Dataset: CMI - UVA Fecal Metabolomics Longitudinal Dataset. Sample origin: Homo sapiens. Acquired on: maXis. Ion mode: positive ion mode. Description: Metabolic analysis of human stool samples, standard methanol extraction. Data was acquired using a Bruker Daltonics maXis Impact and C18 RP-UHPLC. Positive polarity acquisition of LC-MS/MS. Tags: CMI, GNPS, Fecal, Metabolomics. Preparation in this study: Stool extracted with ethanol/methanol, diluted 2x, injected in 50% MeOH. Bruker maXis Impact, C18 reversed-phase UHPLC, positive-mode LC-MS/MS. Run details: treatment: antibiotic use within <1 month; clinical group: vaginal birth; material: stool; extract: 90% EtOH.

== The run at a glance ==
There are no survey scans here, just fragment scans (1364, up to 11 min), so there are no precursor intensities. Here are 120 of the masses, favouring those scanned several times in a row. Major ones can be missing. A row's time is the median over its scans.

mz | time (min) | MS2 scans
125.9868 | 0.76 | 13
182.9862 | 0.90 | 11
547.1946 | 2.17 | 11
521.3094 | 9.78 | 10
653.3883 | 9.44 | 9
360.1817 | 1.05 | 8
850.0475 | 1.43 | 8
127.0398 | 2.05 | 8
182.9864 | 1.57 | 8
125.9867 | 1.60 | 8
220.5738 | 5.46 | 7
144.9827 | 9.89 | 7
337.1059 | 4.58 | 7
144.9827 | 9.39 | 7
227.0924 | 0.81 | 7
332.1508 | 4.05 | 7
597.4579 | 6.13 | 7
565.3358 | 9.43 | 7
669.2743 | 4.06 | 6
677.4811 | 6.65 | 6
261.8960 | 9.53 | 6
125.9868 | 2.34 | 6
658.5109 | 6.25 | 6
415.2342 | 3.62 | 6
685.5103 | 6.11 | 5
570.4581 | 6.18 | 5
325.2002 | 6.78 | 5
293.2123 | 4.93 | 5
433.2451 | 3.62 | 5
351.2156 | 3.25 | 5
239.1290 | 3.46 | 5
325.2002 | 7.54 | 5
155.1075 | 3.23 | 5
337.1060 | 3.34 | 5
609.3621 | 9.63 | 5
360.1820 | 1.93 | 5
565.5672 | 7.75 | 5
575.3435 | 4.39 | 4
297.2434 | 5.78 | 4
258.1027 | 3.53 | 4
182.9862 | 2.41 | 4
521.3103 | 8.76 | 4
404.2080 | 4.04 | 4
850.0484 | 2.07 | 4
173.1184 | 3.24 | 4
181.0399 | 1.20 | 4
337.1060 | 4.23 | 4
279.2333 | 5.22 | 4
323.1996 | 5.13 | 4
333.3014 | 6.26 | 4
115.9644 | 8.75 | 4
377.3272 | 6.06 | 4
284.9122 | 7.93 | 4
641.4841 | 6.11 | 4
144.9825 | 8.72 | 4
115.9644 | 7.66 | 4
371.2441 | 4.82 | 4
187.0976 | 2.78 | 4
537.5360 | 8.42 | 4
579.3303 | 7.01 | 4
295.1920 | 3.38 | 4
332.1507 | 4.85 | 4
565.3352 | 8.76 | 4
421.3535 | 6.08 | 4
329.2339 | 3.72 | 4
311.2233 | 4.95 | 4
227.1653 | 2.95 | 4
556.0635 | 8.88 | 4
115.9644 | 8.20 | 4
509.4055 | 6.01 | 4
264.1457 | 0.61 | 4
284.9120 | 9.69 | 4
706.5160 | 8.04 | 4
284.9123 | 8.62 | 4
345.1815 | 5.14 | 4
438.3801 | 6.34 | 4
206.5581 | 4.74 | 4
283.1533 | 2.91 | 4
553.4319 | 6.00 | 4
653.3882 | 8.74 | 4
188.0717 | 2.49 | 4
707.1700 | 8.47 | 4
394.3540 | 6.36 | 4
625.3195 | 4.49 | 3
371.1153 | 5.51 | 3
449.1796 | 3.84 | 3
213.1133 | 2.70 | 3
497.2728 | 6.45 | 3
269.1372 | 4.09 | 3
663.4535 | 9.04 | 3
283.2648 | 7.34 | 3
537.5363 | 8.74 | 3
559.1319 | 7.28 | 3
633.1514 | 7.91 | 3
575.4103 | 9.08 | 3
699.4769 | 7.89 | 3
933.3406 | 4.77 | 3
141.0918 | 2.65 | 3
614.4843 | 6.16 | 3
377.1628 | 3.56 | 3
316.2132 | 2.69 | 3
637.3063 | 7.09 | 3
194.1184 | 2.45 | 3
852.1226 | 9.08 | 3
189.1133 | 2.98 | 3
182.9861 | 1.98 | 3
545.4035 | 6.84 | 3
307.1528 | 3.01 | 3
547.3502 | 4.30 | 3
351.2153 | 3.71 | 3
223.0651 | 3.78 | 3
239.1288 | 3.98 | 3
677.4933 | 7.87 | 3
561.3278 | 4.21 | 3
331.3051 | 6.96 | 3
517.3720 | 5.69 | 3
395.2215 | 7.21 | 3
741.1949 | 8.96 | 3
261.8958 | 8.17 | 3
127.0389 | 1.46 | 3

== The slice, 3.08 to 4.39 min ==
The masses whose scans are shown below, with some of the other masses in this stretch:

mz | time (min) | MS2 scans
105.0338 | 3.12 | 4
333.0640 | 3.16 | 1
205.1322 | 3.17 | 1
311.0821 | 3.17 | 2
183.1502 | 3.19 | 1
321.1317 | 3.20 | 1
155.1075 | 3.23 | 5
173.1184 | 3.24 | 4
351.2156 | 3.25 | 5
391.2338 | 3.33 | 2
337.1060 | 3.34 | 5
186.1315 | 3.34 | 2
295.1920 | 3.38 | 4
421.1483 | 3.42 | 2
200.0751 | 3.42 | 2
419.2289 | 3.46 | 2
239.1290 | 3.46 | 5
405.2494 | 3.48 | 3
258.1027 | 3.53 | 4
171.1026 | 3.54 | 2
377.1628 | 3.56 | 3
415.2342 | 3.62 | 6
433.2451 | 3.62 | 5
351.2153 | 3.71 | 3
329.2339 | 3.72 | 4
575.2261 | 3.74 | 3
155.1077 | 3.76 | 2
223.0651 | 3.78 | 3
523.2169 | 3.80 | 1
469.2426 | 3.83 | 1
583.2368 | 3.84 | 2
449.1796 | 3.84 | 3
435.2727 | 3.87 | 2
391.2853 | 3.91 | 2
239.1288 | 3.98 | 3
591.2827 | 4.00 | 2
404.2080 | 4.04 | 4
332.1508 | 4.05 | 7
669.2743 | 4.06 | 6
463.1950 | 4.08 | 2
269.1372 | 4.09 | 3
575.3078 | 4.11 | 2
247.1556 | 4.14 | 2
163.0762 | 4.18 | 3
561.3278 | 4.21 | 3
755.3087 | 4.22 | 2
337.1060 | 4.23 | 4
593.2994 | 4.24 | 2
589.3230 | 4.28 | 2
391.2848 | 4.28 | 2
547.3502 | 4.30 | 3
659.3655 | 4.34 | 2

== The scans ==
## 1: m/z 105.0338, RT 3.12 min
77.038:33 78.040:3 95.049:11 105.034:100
Composition C7H5O+; not identified further. A better scan would help confirm this. Estimated probability 0.95.
Candidates for C7H4O [M+H]+, with the chance of each: bicyclo[3.1.0]hexa-1,3,5-triene-2-carbaldehyde, O=Cc1ccc2cc1-2: 6%; bicyclo[2.2.1]hepta-1(6),3,5-trien-2-one, O=C1C=C2C=C=C1C2: 4%; hept-1-en-3,5-diyn-1-one, CC#CC#CC=C=O: 3%; other: 87%
Peak formulas, by exact mass: 77.038 = C6H5+ loss of CO; 105.034 = C7H5O+ (precursor)

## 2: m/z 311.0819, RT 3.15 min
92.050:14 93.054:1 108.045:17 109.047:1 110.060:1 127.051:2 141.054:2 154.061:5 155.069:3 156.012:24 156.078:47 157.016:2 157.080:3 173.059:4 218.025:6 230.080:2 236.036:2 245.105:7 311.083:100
[M+H]+ of Sulfadimethoxine (C12H14N4O4S); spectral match. COc1cc(NS(=O)(=O)c2ccc(N)cc2)nc(OC)n1 Ambiguous: Sulfadoxine (COc1ncnc(NS(=O)(=O)c2ccc(N)cc2)c1OC) fits too.
Peak formulas, by exact mass: 92.050 = C6H6N+; 108.045 = C6H6NO+; 110.060 = C6H8NO+; 127.051 = C5H7N2O2+ loss of C7H8N2O2S; 154.061 = C6H8N3O2+ loss of C6H7NO2S; 156.012 = C6H6NO2S+ loss of C6H9N3O2; 156.078 = C6H10N3O2+ loss of C6H5NO2S; 218.025 = C6H8N3O4S+ loss of C6H7N; 245.105 = C12H13N4O2+ loss of H2O2S; 311.083 = C12H15N4O4S+ (precursor)

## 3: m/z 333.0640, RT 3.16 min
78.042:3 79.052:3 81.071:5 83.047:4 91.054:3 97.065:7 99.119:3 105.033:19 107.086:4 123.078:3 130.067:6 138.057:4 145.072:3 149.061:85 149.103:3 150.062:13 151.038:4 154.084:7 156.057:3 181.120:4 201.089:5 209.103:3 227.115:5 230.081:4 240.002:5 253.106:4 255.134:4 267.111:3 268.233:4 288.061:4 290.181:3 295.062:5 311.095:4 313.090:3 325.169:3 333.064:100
Comes out with scan 2, and the two masses fit one molecule, C12H14N4O4S, as [M+H]+ there and [M+Na]+ here. [M+Na]+ of C12H14N4O4S; best candidate, uncertain: Sulfadimethoxine, COc1cc(NS(=O)(=O)c2ccc(N)cc2)nc(OC)n1. This ion alone may not settle the call. Estimated probability 0.51.
Peak formulas, by exact mass: 81.071 = C6H9+; 83.047 = C3H8NaO+; 97.065 = C6H9O+; 105.033 = C7H5O+; 107.086 = C8H11+; 149.061 = C9H9O2+ loss of C3H5N4NaO2S; 151.038 = C6H8NaO3+ loss of C6H6N4OS; 253.106 = C12H14N4NaO+ loss of SO3; 333.064 = C12H14N4NaO4S+ (precursor)

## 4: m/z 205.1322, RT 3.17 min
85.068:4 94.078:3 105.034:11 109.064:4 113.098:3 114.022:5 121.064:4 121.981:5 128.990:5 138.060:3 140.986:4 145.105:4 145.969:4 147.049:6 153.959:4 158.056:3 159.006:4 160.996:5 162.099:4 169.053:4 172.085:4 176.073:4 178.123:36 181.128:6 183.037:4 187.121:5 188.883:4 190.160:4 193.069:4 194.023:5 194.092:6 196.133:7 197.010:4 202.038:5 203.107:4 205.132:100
Composition C10H18N2NaO+; not identified further. This ion alone may not settle the call.

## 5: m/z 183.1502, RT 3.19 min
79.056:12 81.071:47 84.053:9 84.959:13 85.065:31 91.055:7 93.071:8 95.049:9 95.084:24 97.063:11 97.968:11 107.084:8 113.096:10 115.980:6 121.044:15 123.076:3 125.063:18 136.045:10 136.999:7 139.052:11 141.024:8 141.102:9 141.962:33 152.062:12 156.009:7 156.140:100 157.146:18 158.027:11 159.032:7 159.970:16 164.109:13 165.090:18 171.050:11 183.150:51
Composition C10H19N2O+; not identified further. A better scan would help confirm this.

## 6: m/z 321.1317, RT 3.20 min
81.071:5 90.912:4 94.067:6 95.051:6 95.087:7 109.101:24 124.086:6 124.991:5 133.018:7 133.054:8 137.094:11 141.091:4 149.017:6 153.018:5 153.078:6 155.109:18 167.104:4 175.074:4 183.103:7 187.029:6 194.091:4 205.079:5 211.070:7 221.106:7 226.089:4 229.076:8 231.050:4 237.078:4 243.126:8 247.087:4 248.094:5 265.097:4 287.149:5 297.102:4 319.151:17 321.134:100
Best ion formula, uncertain: C15H22NaO6+.

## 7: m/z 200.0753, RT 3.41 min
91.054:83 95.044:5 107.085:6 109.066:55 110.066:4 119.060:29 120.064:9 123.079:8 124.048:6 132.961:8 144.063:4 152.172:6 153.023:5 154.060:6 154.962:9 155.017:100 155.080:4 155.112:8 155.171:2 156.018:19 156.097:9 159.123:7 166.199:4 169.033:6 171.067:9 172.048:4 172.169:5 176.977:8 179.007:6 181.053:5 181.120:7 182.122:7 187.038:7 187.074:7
Composition C9H14NO2S+; not identified further. A better scan would help confirm this. Estimated probability 0.96.
Peak formulas, by exact mass: 91.054 = C7H7+ loss of C2H7NO2S; 107.085 = C8H11+ loss of CH3NO2S; 155.017 = C7H7O2S+ loss of C2H7N; 169.033 = C8H9O2S+ loss of CH5N

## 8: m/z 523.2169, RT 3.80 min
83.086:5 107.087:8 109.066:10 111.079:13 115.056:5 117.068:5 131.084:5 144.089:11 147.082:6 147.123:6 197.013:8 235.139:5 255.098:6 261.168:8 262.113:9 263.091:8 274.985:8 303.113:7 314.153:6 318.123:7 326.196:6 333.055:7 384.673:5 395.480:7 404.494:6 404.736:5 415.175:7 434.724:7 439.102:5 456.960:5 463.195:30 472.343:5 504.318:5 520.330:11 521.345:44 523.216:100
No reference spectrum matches. No formula scored well. Neutral losses: C2H4O2 to 463.195. By mass alone: 115.056 C9H7+, 109.066 C7H9O+, 107.087 C8H11+, 83.086 C6H11+.

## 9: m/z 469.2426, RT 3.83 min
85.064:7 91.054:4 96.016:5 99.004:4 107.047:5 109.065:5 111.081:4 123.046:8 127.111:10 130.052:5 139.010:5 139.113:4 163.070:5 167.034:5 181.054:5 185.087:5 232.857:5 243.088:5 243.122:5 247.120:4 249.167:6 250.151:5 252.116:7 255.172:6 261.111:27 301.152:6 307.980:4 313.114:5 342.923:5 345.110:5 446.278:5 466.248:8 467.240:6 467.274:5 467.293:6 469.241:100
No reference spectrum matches. No formula scored well. By mass alone: 139.113 C9H15O+.

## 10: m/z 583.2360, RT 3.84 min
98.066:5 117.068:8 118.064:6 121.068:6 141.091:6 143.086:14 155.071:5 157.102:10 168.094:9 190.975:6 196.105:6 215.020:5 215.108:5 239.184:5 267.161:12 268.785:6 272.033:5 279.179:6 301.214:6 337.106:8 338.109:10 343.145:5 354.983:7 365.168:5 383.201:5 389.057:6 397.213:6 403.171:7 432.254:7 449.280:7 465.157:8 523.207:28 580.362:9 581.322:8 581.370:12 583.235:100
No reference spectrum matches. No formula scored well. By mass alone: 157.102 C12H13+, 155.071 C8H11O3+, 143.086 C11H11+.

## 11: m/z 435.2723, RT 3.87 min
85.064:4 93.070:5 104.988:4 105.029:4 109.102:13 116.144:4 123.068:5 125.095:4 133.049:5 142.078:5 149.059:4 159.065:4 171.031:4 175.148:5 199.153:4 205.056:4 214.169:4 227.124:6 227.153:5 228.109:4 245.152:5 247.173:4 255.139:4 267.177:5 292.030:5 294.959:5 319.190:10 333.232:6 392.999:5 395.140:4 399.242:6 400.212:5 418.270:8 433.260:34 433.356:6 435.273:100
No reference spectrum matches. No formula scored well. By mass alone: 116.144 C7H18N+, 109.102 C8H13+, 93.070 C7H9+.

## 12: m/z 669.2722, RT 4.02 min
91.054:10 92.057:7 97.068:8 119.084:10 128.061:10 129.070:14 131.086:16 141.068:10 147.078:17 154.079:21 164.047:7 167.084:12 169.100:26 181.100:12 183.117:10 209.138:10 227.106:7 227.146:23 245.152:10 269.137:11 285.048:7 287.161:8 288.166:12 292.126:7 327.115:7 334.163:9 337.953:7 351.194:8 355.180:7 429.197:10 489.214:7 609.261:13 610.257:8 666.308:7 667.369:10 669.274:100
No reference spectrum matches. No formula scored well. By mass alone: 131.086 C10H11+, 129.070 C10H9+, 91.054 C7H7+. Commonly read as 91.054 (benzyl or tropylium), though other structures fit.

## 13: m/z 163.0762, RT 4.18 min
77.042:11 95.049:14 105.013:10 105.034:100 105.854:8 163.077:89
C10H11O2+; most likely C10H10O2 as [M+H]+. No structure assigned. Estimated probability 0.83.
Candidates for C10H10O2 [M+H]+, with the chance of each: Benzoylacetone, CC(=O)CC(=O)c1ccccc1: 34%; 1-(7-methoxycyclohepta-1,3,4,6-tetraen-1-yl)ethanone, COC1=CC=C=CC=C1C(C)=O: 19%; Allyl benzoate, C=CCOC(=O)c1ccccc1: 9%; other: 38%
Peak formulas, by exact mass: 95.049 = C6H7O+ loss of C4H4O; 105.034 = C7H5O+ loss of C3H6O; 163.077 = C10H11O2+ (precursor)

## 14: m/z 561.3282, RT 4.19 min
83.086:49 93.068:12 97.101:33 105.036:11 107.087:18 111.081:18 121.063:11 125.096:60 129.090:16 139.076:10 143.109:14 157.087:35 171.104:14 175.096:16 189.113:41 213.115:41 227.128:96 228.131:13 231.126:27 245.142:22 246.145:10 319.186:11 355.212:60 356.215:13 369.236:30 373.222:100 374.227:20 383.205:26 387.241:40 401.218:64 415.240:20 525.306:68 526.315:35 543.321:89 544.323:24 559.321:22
Best ion formula, uncertain: C28H49O11+.
Peak formulas, by exact mass: 83.086 = C6H11+; 97.101 = C7H13+; 111.081 = C7H11O+; 125.096 = C8H13O+; 129.090 = C7H13O2+; 139.076 = C8H11O2+; 157.087 = C8H13O3+; 175.096 = C8H15O4+; 189.113 = C9H17O4+; 227.128 = C12H19O4+; 355.212 = C19H31O6+; 373.222 = C19H33O7+ loss of C9H16O4; 387.241 = C20H35O7+ loss of C8H14O4; 401.218 = C20H33O8+ loss of C8H16O3; 525.306 = C28H45O9+ loss of 2 H2O; 526.315 = C28H46O9+•; 543.321 = C28H47O10+ loss of H2O

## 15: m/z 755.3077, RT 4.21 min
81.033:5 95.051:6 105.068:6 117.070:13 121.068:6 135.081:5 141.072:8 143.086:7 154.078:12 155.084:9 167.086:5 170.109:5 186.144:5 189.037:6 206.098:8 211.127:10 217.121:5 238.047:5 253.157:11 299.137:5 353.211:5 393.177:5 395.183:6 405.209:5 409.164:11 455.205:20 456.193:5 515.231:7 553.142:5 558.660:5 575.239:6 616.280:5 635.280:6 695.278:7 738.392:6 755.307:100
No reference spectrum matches. No formula scored well. By mass alone: 143.086 C11H11+, 117.070 C9H9+.

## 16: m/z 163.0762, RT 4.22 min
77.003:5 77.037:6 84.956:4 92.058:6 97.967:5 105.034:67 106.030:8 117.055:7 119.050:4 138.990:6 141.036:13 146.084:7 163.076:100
C10H11O2+; most likely C10H10O2 as [M+H]+. No structure assigned. A better scan would help confirm this. Estimated probability 0.86.
Candidates for C10H10O2 [M+H]+, with the chance of each: Benzoylacetone, CC(=O)CC(=O)c1ccccc1: 24%; 2-(4H-pyran-2-yl)-4H-pyran, C1=COC(C2=CCC=CO2)=CC1: 16%; 1-(7-methoxycyclohepta-1,3,4,6-tetraen-1-yl)ethanone, COC1=CC=C=CC=C1C(C)=O: 13%; Allyl benzoate, C=CCOC(=O)c1ccccc1: 6%; other: 41%
Peak formulas, by exact mass: 105.034 = C7H5O+ loss of C3H6O; 119.050 = C8H7O+ loss of C2H4O; 163.076 = C10H11O2+ (precursor)

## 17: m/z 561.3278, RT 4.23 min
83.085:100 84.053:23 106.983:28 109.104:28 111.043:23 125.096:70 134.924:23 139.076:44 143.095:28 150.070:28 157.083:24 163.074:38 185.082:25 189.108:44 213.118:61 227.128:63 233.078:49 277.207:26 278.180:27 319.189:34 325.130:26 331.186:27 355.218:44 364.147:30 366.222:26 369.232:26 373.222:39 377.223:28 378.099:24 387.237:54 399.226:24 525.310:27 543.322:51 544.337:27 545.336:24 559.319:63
Best ion formula, uncertain: C28H49O11+. A better scan would help confirm this.

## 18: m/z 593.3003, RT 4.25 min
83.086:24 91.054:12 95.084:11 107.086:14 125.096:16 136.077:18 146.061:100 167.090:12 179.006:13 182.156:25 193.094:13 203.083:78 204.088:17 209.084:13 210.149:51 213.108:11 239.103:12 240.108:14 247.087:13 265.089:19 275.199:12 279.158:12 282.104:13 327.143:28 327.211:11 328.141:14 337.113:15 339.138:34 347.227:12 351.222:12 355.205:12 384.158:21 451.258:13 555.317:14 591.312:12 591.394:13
Best ion formula, uncertain: C32H41N4O7+. A better scan would help confirm this. Estimated probability 0.85.
Peak formulas, by exact mass: 83.086 = C6H11+; 91.054 = C7H7+; 107.086 = C8H11+; 125.096 = C8H13O+; 146.061 = C9H8NO+; 193.094 = C5H13N4O4+; 203.083 = C11H11N2O2+; 209.084 = C12H9N4+; 210.149 = C12H20NO2+; 213.108 = C6H17N2O6+; 239.103 = C11H15N2O4+; 240.108 = C8H18NO7+; 247.087 = C16H11N2O+; 265.089 = C20H11N+•; 275.199 = C13H27N2O4+; 279.158 = C11H23N2O6+; 282.104 = C19H12N3+; 327.211 = C25H27+; 328.141 = C15H22NO7+; 337.113 = C14H17N4O6+; 339.138 = C24H19O2+; 347.227 = C24H29NO+•; 351.222 = C23H29NO2+•

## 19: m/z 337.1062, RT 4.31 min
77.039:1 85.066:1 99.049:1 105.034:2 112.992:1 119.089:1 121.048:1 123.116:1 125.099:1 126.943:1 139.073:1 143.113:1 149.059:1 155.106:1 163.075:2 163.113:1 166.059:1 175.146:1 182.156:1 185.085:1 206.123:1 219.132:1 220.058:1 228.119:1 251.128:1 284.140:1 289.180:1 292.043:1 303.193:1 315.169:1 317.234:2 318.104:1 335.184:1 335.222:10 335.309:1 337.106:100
Best ion formula, uncertain: C18H18NaO5+.

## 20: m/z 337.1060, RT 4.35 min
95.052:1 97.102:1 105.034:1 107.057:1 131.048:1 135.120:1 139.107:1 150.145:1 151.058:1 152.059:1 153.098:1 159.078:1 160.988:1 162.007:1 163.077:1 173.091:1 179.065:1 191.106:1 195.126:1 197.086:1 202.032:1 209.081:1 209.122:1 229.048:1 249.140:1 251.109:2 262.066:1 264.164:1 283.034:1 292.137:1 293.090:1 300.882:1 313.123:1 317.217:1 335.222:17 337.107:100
Best ion formula, uncertain: C18H18NaO5+. This ion alone may not settle the call.

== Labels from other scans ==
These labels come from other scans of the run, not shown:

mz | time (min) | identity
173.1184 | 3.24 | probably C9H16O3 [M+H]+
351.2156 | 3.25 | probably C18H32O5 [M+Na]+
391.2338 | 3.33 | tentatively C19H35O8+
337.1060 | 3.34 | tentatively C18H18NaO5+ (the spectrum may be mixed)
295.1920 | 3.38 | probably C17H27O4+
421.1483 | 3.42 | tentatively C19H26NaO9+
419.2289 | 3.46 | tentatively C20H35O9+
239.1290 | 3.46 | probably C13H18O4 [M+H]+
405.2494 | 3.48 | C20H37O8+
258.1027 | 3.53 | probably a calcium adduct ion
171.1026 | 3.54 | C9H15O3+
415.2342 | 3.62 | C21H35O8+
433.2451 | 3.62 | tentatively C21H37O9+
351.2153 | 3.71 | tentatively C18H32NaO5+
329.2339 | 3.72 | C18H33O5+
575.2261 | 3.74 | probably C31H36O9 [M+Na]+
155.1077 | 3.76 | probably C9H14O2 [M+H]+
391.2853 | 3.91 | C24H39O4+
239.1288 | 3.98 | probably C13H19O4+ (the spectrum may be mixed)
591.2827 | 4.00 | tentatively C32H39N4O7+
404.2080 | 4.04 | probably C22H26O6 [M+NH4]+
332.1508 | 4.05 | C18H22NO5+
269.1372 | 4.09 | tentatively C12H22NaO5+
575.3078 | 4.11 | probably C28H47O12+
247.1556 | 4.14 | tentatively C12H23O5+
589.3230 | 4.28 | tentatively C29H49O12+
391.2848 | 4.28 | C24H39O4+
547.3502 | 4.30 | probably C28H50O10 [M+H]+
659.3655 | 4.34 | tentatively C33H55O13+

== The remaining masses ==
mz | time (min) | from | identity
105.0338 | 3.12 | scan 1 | probably C7H5O+
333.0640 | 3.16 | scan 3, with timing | probably [M+Na]+ of the molecule that gives 311.0821 (putatively Sulfadimethoxine or an isomer), often an added standard
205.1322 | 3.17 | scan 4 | probably C10H18N2NaO+
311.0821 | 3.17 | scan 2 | putatively Sulfadimethoxine or an isomer, C12H14N4O4S [M+H]+, often an added standard
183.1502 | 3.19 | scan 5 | probably C10H19N2O+
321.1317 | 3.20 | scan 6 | tentatively C15H22NaO6+
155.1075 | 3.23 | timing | probably [M+H-H2O]+ of the molecule that gives 173.1184 (C9H16O3)
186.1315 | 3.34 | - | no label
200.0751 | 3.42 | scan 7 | probably C9H14NO2S+
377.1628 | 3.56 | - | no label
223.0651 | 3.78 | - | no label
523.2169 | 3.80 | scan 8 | no label
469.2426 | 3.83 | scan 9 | no label
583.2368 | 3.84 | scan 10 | no label
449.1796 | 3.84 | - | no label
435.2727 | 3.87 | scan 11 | no label
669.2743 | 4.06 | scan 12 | no label
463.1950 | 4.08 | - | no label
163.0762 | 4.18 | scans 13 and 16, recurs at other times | probably C10H10O2 [M+H]+ (perhaps background, or a peak's tail)
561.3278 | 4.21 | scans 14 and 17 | tentatively C28H49O11+
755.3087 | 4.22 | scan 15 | no label
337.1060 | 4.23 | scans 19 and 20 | tentatively C18H18NaO5+
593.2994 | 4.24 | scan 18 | tentatively C32H41N4O7+

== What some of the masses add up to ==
- At 3.17 min, 2 masses probably come from one molecule, putatively Sulfadimethoxine or an isomer (C12H14N4O4S), often an added standard: 311.0821 [M+H]+ and 333.0640 [M+Na]+.
- At 3.24 min, 2 masses probably come from one molecule, C9H16O3: 173.1184 [M+H]+ and 155.1075 [M+H-H2O]+.